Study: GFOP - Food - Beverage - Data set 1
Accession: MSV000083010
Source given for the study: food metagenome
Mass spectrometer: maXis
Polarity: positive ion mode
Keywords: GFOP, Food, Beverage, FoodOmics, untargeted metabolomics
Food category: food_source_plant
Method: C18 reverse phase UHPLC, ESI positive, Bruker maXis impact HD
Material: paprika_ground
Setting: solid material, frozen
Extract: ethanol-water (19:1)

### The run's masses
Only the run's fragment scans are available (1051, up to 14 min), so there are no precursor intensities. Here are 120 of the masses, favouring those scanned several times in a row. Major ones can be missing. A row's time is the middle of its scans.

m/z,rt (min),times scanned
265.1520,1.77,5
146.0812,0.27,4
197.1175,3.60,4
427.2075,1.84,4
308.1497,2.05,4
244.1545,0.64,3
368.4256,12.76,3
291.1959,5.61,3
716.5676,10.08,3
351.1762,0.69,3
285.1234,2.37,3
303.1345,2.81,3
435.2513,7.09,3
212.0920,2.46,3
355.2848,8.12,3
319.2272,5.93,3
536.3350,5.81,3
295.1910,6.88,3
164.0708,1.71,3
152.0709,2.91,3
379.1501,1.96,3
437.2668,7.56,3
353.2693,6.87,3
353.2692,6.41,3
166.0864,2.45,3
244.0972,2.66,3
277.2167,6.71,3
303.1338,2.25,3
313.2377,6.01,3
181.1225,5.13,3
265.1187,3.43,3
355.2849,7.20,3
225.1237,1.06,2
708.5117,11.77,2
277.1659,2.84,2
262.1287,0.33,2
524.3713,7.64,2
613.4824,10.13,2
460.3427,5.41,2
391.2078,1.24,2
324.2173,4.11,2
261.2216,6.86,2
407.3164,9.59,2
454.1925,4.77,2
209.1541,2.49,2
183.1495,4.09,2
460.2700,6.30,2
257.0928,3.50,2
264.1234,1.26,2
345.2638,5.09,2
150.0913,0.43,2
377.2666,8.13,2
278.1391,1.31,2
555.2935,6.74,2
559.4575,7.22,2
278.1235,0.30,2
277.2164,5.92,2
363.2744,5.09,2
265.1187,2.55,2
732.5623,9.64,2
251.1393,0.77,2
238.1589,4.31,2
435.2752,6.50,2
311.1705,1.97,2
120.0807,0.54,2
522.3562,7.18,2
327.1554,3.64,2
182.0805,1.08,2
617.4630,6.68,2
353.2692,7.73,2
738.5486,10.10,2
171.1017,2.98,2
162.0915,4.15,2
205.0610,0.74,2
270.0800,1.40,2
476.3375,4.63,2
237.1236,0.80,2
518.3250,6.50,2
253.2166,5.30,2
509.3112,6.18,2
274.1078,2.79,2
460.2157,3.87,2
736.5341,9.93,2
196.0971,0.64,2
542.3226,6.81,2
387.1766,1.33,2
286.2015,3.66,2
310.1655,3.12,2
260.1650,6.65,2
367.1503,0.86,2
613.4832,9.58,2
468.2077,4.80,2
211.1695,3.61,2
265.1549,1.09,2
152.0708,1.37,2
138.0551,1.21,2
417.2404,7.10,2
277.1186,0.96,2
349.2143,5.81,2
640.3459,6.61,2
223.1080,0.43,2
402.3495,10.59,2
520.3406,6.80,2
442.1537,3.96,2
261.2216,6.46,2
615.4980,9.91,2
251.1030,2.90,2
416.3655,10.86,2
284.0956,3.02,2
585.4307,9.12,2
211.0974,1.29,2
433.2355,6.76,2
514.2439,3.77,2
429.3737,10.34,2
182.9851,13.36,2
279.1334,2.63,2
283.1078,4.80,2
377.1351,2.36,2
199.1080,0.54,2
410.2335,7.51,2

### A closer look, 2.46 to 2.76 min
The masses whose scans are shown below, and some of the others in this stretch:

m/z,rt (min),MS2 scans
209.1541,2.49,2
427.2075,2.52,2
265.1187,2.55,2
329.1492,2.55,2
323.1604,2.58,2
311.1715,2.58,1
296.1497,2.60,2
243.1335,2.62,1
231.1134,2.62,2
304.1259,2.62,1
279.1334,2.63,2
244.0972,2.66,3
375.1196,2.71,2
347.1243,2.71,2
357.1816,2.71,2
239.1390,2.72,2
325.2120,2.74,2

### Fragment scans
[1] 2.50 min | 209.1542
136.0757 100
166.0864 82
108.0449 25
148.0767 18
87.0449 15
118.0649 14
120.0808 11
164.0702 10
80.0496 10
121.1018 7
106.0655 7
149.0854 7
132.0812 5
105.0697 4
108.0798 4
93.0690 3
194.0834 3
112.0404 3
By mass alone: 136.0757 C8H10NO+, 121.1018 C9H13+.

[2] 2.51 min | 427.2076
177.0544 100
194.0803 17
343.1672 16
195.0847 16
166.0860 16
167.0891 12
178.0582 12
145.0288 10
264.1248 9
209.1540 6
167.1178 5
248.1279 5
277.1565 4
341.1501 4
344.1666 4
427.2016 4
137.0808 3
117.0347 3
Ion formula probably C20H31N2O8+. This scan alone may not settle the call.
Chance of each structure for C20H30N2O8 [M+H]+:
  COc1cc(C=CC(=O)NCCCCNCC(=O)C(O)C(O)C(O)CO)ccc1O (in silico) 0.13
  other 0.87
Fragment ions:
  341.1501 C19H21N2O4+
  248.1279 C14H18NO3+
  209.1540 C13H21O2+
  194.0803 C10H12NO3+
  177.0544 C10H9O3+
  167.1178 C9H15N2O+
  166.0860 C9H12NO2+
  145.0288 C9H5O2+

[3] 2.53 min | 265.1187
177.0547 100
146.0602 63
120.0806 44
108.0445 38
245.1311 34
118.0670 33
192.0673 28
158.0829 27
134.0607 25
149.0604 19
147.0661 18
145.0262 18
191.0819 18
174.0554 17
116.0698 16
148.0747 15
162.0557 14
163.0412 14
Precursor loses C3H9NO2 to 174.0554. By mass alone: 120.0806 C8H10N+, 108.0445 C6H6NO+. Candidate ion formulas, none certain: C13H17N2O4+, score 0.39.

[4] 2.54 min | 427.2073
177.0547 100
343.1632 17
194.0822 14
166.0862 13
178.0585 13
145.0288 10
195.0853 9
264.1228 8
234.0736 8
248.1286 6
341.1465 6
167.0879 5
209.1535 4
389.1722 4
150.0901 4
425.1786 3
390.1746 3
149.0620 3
Ion C20H31N2O8+, likely [M+H]+ of C20H30N2O8; structure open. This scan alone may not settle the call.
Chance of each structure for C20H30N2O8 [M+H]+:
  COc1cc(C=CC(=O)NCCCCNCC(=O)C(O)C(O)C(O)CO)ccc1O (in silico) 0.15
  other 0.85
Fragment ions:
  343.1632 C16H25NO7+•
  264.1228 C14H18NO4+
  248.1286 C14H18NO3+
  209.1535 C13H21O2+
  194.0822 C10H12NO3+
  177.0547 C10H9O3+
  166.0862 C9H12NO2+
  145.0288 C9H5O2+

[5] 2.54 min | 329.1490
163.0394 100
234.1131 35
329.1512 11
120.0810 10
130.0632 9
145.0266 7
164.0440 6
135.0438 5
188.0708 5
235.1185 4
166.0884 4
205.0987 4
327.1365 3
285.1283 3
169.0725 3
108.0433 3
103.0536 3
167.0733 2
Ion C18H21N2O4+, likely [M+H]+ of C18H20N2O4; structure open.
Chance of each structure for C18H20N2O4 [M+H]+:
  O=Cc1ccn(CCCCNC(=O)C=Cc2ccc(O)c(O)c2)c1 0.39
  other 0.61
Fragment ions:
  329.1512 C18H21N2O4+ precursor
  234.1131 C13H16NO3+ (loss of C5H5NO)
  188.0708 C11H10NO2+
  163.0394 C9H7O3+
  135.0438 C8H7O2+
  120.0810 C8H10N+

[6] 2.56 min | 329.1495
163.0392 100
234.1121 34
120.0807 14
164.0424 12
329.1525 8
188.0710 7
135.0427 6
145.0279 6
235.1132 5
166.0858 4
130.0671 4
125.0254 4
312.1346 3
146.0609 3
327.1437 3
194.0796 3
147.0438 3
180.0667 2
Ion C18H21N2O4+, likely [M+H]+ of C18H20N2O4; structure open.
Chance of each structure for C18H20N2O4 [M+H]+:
  O=Cc1ccn(CCCCNC(=O)C=Cc2ccc(O)c(O)c2)c1 0.39
  other 0.61
Fragment ions:
  329.1525 C18H21N2O4+ precursor
  234.1121 C13H16NO3+ (loss of C5H5NO)
  188.0710 C11H10NO2+
  166.0858 C9H12NO2+
  163.0392 C9H7O3+
  145.0279 C9H5O2+
  120.0807 C8H10N+

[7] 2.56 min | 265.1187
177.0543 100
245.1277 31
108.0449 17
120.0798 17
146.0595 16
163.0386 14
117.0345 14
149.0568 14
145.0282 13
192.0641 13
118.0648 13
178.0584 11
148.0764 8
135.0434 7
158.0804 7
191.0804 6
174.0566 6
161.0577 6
By mass alone: 118.0648 C8H8N+, 108.0449 C6H6NO+.

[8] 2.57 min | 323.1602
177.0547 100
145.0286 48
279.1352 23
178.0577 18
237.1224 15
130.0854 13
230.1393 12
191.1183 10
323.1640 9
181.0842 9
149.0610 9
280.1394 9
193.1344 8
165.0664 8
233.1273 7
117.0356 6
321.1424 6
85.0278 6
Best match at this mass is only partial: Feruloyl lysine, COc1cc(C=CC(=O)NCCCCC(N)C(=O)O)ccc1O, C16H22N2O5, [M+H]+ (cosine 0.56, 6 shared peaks).

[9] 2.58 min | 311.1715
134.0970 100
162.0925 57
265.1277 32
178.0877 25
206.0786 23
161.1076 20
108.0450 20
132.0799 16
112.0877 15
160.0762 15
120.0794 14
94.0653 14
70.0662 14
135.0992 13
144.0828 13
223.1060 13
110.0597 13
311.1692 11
By mass alone: 161.1076 C10H13N2+, 134.0970 C9H12N+, 110.0597 C6H8NO+, 108.0450 C6H6NO+, 94.0653 C6H8N+.

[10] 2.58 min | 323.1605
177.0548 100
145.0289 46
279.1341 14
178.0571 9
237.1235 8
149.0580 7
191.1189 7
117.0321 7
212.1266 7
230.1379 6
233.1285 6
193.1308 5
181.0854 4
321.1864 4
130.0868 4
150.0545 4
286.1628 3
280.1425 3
Ion C16H23N2O5+, likely [M+H]+ of C16H22N2O5; structure open.
Chance of each structure for C16H22N2O5 [M+H]+:
  Feruloyl lysine, COc1cc(C=CC(=O)NCCCCC(N)C(=O)O)ccc1O (in silico) 0.12
  COc1cc(C=CC(=O)NC(CCCCN)C(=O)O)ccc1O (in silico) 0.03
  other 0.85
Fragment ions:
  279.1341 C14H19N2O4+ (loss of C2H4O)
  237.1235 C12H17N2O3+ (loss of C4H6O2)
  233.1285 C13H17N2O2+ (loss of C3H6O3)
  230.1379 C11H20NO4+ (loss of C5H3NO)
  191.1189 C11H15N2O+
  181.0854 C10H13O3+
  177.0548 C10H9O3+
  145.0289 C9H5O2+
  130.0868 C6H12NO2+

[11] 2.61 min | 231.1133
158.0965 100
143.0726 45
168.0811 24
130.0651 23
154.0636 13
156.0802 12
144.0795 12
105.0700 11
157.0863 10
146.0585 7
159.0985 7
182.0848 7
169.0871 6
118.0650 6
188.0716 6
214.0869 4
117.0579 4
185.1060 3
Tetrahydroharman-3-carboxylic acid, C13H14N2O2, [M+H]+, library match (level 2). SMILES CC1NC(C(=O)O)Cc2c1[nH]c1ccccc21.
Fragment ions:
  214.0869 C13H12NO2+ (loss of NH3)
  188.0716 C11H10NO2+ (loss of C2H5N)
  168.0811 C12H10N+ (loss of CH5NO2)
  158.0965 C11H12N+ (loss of C2H3NO2)
  156.0802 C11H10N+ (loss of C2H5NO2)
  143.0726 C10H9N+•
  130.0651 C9H8N+ indolylmethyl (quinolinium)
  118.0650 C8H8N+

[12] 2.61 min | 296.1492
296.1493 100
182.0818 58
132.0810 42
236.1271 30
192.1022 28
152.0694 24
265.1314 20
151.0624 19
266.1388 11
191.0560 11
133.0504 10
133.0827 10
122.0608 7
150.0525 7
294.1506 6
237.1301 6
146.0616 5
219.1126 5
Composition C15H22NO5+; not identified further.
Fragment ions:
  296.1493 C15H22NO5+ precursor
  266.1388 C14H20NO4+ (loss of CH2O)
  265.1314 C14H19NO4+•
  192.1022 C11H14NO2+
  182.0818 C9H12NO3+
  151.0624 C8H9NO2+•
  133.0504 C5H9O4+
  132.0810 C9H10N+
  122.0608 C7H8NO+

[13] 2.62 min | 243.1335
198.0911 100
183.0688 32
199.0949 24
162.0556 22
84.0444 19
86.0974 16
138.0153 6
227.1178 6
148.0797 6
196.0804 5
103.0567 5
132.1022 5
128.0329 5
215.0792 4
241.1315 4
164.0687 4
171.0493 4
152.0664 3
Ion formula probably C11H19N2O4+. This scan alone may not settle the call. Much of the strong signal is not assigned to this ion.

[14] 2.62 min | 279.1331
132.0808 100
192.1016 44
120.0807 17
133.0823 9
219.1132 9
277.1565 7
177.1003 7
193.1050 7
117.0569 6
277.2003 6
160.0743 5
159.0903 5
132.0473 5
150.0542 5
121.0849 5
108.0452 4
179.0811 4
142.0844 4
Tentatively COCC(=O)N(c1c(C)cccc1C)N1CCOC1=O (C14H18N2O4, [M+H]+).
Chance of each structure for C14H18N2O4 [M+H]+:
  COCC(=O)N(c1c(C)cccc1C)N1CCOC1=O 0.53
  other 0.47
Fragment ions:
  219.1132 C12H15N2O2+ (loss of C2H4O2)
  192.1016 C11H14NO2+ (loss of C3H5NO2)
  150.0542 C8H8NO2+
  132.0808 C9H10N+
  120.0807 C8H10N+
  108.0452 C6H6NO+

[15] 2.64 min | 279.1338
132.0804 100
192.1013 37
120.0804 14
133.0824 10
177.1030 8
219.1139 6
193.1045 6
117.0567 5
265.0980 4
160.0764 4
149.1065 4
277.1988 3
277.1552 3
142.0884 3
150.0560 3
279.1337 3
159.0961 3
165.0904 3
Tentatively COCC(=O)N(c1c(C)cccc1C)N1CCOC1=O (C14H18N2O4, [M+H]+).
Chance of each structure for C14H18N2O4 [M+H]+:
  COCC(=O)N(c1c(C)cccc1C)N1CCOC1=O 0.53
  other 0.47
Fragment ions:
  279.1337 C14H19N2O4+ precursor
  192.1013 C11H14NO2+ (loss of C3H5NO2)
  177.1030 C10H13N2O+
  132.0804 C9H10N+
  120.0804 C8H10N+

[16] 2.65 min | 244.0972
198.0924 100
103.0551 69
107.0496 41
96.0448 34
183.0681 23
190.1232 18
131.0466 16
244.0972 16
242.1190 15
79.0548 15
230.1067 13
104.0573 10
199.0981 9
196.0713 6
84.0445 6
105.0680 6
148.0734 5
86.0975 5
Composition C14H14NO3+; not identified further. This scan alone may not settle the call.
Fragment ions:
  244.0972 C14H14NO3+ precursor
  198.0924 C13H12NO+ (loss of CH2O2)
  183.0681 C12H9NO+•
  107.0496 C7H7O+
  103.0551 C8H7+
  96.0448 C5H6NO+
  84.0445 C4H6NO+
  79.0548 C6H7+

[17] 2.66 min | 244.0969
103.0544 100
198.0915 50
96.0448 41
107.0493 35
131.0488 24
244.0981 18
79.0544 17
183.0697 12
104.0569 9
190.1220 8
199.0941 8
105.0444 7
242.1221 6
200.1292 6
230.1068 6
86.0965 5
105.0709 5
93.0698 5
Ion C14H14NO3+, likely [M+H]+ of C14H13NO3; structure open.
Chance of each structure:
  2-(2-formylpyrrol-1-yl)-3-phenylpropanoic acid, O=Cc1cccn1C(Cc1ccccc1)C(=O)O as [M+H]+ 0.08
  O=C(O)C(Cc1ccccc1)n1ccccc1=O as [M+H]+ (in silico) 0.06
  2-(3-hydroxypyridin-1-ium-1-yl)-3-phenylpropanoate, O=C(O)C(Cc1ccccc1)[n+]1cccc(O)c1 as [M+H]+ 0.04
  3-phenyl-2-pyridin-2-yloxypropanoic acid, O=C(O)C(Cc1ccccc1)Oc1ccccn1 as [M+H]+ 0.04
  other 0.78
Fragment ions:
  244.0981 C14H14NO3+ precursor
  198.0915 C13H12NO+ (loss of CH2O2)
  131.0488 C9H7O+
  107.0493 C7H7O+
  105.0709 C8H9+
  103.0544 C8H7+
  96.0448 C5H6NO+
  93.0698 C7H9+
  79.0544 C6H7+

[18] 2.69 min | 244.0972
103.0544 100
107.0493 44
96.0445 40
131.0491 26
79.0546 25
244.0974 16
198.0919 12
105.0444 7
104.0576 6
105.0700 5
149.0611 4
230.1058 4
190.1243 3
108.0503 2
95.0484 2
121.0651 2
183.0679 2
Composition C14H14NO3+; not identified further.
Fragment ions:
  244.0974 C14H14NO3+ precursor
  198.0919 C13H12NO+ (loss of CH2O2)
  131.0491 C9H7O+
  107.0493 C7H7O+
  105.0700 C8H9+
  103.0544 C8H7+
  96.0445 C5H6NO+
  79.0546 C6H7+

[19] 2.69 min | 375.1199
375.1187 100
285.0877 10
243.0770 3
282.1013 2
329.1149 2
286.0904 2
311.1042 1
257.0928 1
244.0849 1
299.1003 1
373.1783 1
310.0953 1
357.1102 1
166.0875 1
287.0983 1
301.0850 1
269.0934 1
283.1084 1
Precursor loses CH2O2 to 329.1149, C5H8O4 to 243.0770.

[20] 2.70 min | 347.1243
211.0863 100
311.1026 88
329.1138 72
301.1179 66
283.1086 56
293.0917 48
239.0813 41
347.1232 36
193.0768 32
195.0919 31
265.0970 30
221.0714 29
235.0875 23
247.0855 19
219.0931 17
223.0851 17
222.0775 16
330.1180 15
Ion C17H19N2O6+, likely [M+H]+ of C17H18N2O6; structure open.
Chance of each structure for C17H18N2O6 [M+H]+:
  O=C(O)c1cc2c([nH]c3ccccc32)c(C(O)CC(O)C(O)CO)n1 (in silico) 0.14
  other 0.86
Fragment ions:
  347.1232 C17H19N2O6+ precursor
  329.1138 C17H17N2O5+ (loss of H2O)
  311.1026 C17H15N2O4+ (loss of 2 H2O)
  301.1179 C16H17N2O4+ (loss of CH2O2)
  293.0917 C17H13N2O3+ (loss of 3 H2O)
  283.1086 C16H15N2O3+ (loss of CH2O2 + H2O)
  265.0970 C16H13N2O2+
  239.0813 C14H11N2O2+
  235.0875 C15H11N2O+
  221.0714 C14H9N2O+
  211.0863 C13H11N2O+
  195.0919 C13H11N2+
  193.0768 C13H9N2+

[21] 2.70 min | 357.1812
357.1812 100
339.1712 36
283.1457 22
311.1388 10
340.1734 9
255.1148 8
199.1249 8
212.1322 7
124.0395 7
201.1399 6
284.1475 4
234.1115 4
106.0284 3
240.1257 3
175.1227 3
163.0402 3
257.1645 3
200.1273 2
Precursor loses H2O to 339.1712, C2H6O to 311.1388. By mass alone: 124.0395 C6H6NO2+.

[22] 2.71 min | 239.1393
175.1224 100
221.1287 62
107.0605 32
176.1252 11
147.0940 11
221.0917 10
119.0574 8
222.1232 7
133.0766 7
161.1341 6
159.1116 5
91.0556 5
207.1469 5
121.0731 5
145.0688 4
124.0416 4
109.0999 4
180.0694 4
Ion C12H19N2O3+, likely [M+H]+ of C12H18N2O3; structure open.
Fragment ions:
  221.1287 C12H17N2O2+ (loss of H2O)
  175.1224 C11H15N2+ (loss of CH2O2 + H2O)
  133.0766 C8H9N2+
  107.0605 C6H7N2+

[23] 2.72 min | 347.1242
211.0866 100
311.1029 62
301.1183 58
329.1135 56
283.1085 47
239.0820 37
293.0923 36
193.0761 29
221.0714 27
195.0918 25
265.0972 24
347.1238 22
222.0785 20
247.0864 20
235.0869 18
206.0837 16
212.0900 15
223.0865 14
Ion C17H19N2O6+, likely [M+H]+ of C17H18N2O6; structure open.
Chance of each structure for C17H18N2O6 [M+H]+:
  O=C(O)c1cc2c([nH]c3ccccc32)c(C(O)CC(O)C(O)CO)n1 (in silico) 0.14
  other 0.86
Fragment ions:
  347.1238 C17H19N2O6+ precursor
  329.1135 C17H17N2O5+ (loss of H2O)
  311.1029 C17H15N2O4+ (loss of 2 H2O)
  301.1183 C16H17N2O4+ (loss of CH2O2)
  293.0923 C17H13N2O3+ (loss of 3 H2O)
  283.1085 C16H15N2O3+ (loss of CH2O2 + H2O)
  265.0972 C16H13N2O2+
  247.0864 C16H11N2O+
  239.0820 C14H11N2O2+
  235.0869 C15H11N2O+
  223.0865 C14H11N2O+
  222.0785 C14H10N2O+•
  221.0714 C14H9N2O+
  211.0866 C13H11N2O+
  206.0837 C14H10N2+•
  195.0918 C13H11N2+
  193.0761 C13H9N2+

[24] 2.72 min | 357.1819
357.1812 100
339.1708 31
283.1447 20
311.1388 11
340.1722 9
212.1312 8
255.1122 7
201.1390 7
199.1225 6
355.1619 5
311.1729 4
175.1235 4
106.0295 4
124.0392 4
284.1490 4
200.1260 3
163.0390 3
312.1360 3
Ion formula probably C20H25N2O4+.
Fragment ions:
  357.1812 C20H25N2O4+ precursor
  339.1708 C20H23N2O3+ (loss of H2O)
  311.1388 C18H19N2O3+ (loss of C2H6O)
  283.1447 C17H19N2O2+ (loss of C3H6O2)
  255.1122 C15H15N2O2+
  212.1312 C14H16N2+•
  201.1390 C13H17N2+
  199.1225 C13H15N2+
  175.1235 C11H15N2+
  163.0390 C9H7O3+
  124.0392 C6H6NO2+
  106.0295 C6H4NO+

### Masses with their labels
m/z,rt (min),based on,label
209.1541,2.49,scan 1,unknown
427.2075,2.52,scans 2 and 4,probably C20H30N2O8 [M+H]+
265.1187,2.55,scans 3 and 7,unknown
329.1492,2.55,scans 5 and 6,probably C18H20N2O4 [M+H]+
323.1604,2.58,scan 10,probably C16H22N2O5 [M+H]+
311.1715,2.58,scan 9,unknown
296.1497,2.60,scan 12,C15H22NO5+
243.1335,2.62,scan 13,tentatively C11H19N2O4+ (the spectrum may be mixed)
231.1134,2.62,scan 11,"putatively Tetrahydroharman-3-carboxylic acid, C13H14N2O2 [M+H]+"
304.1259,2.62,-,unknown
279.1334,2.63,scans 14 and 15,"tentatively COCC(=O)N(c1c(C)cccc1C)N1CCOC1=O, C14H18N2O4 [M+H]+"
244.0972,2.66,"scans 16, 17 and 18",probably C14H13NO3 [M+H]+
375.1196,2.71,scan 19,unknown
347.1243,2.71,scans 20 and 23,probably C17H18N2O6 [M+H]+
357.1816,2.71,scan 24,tentatively C20H25N2O4+
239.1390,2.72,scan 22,probably C12H18N2O3 [M+H]+
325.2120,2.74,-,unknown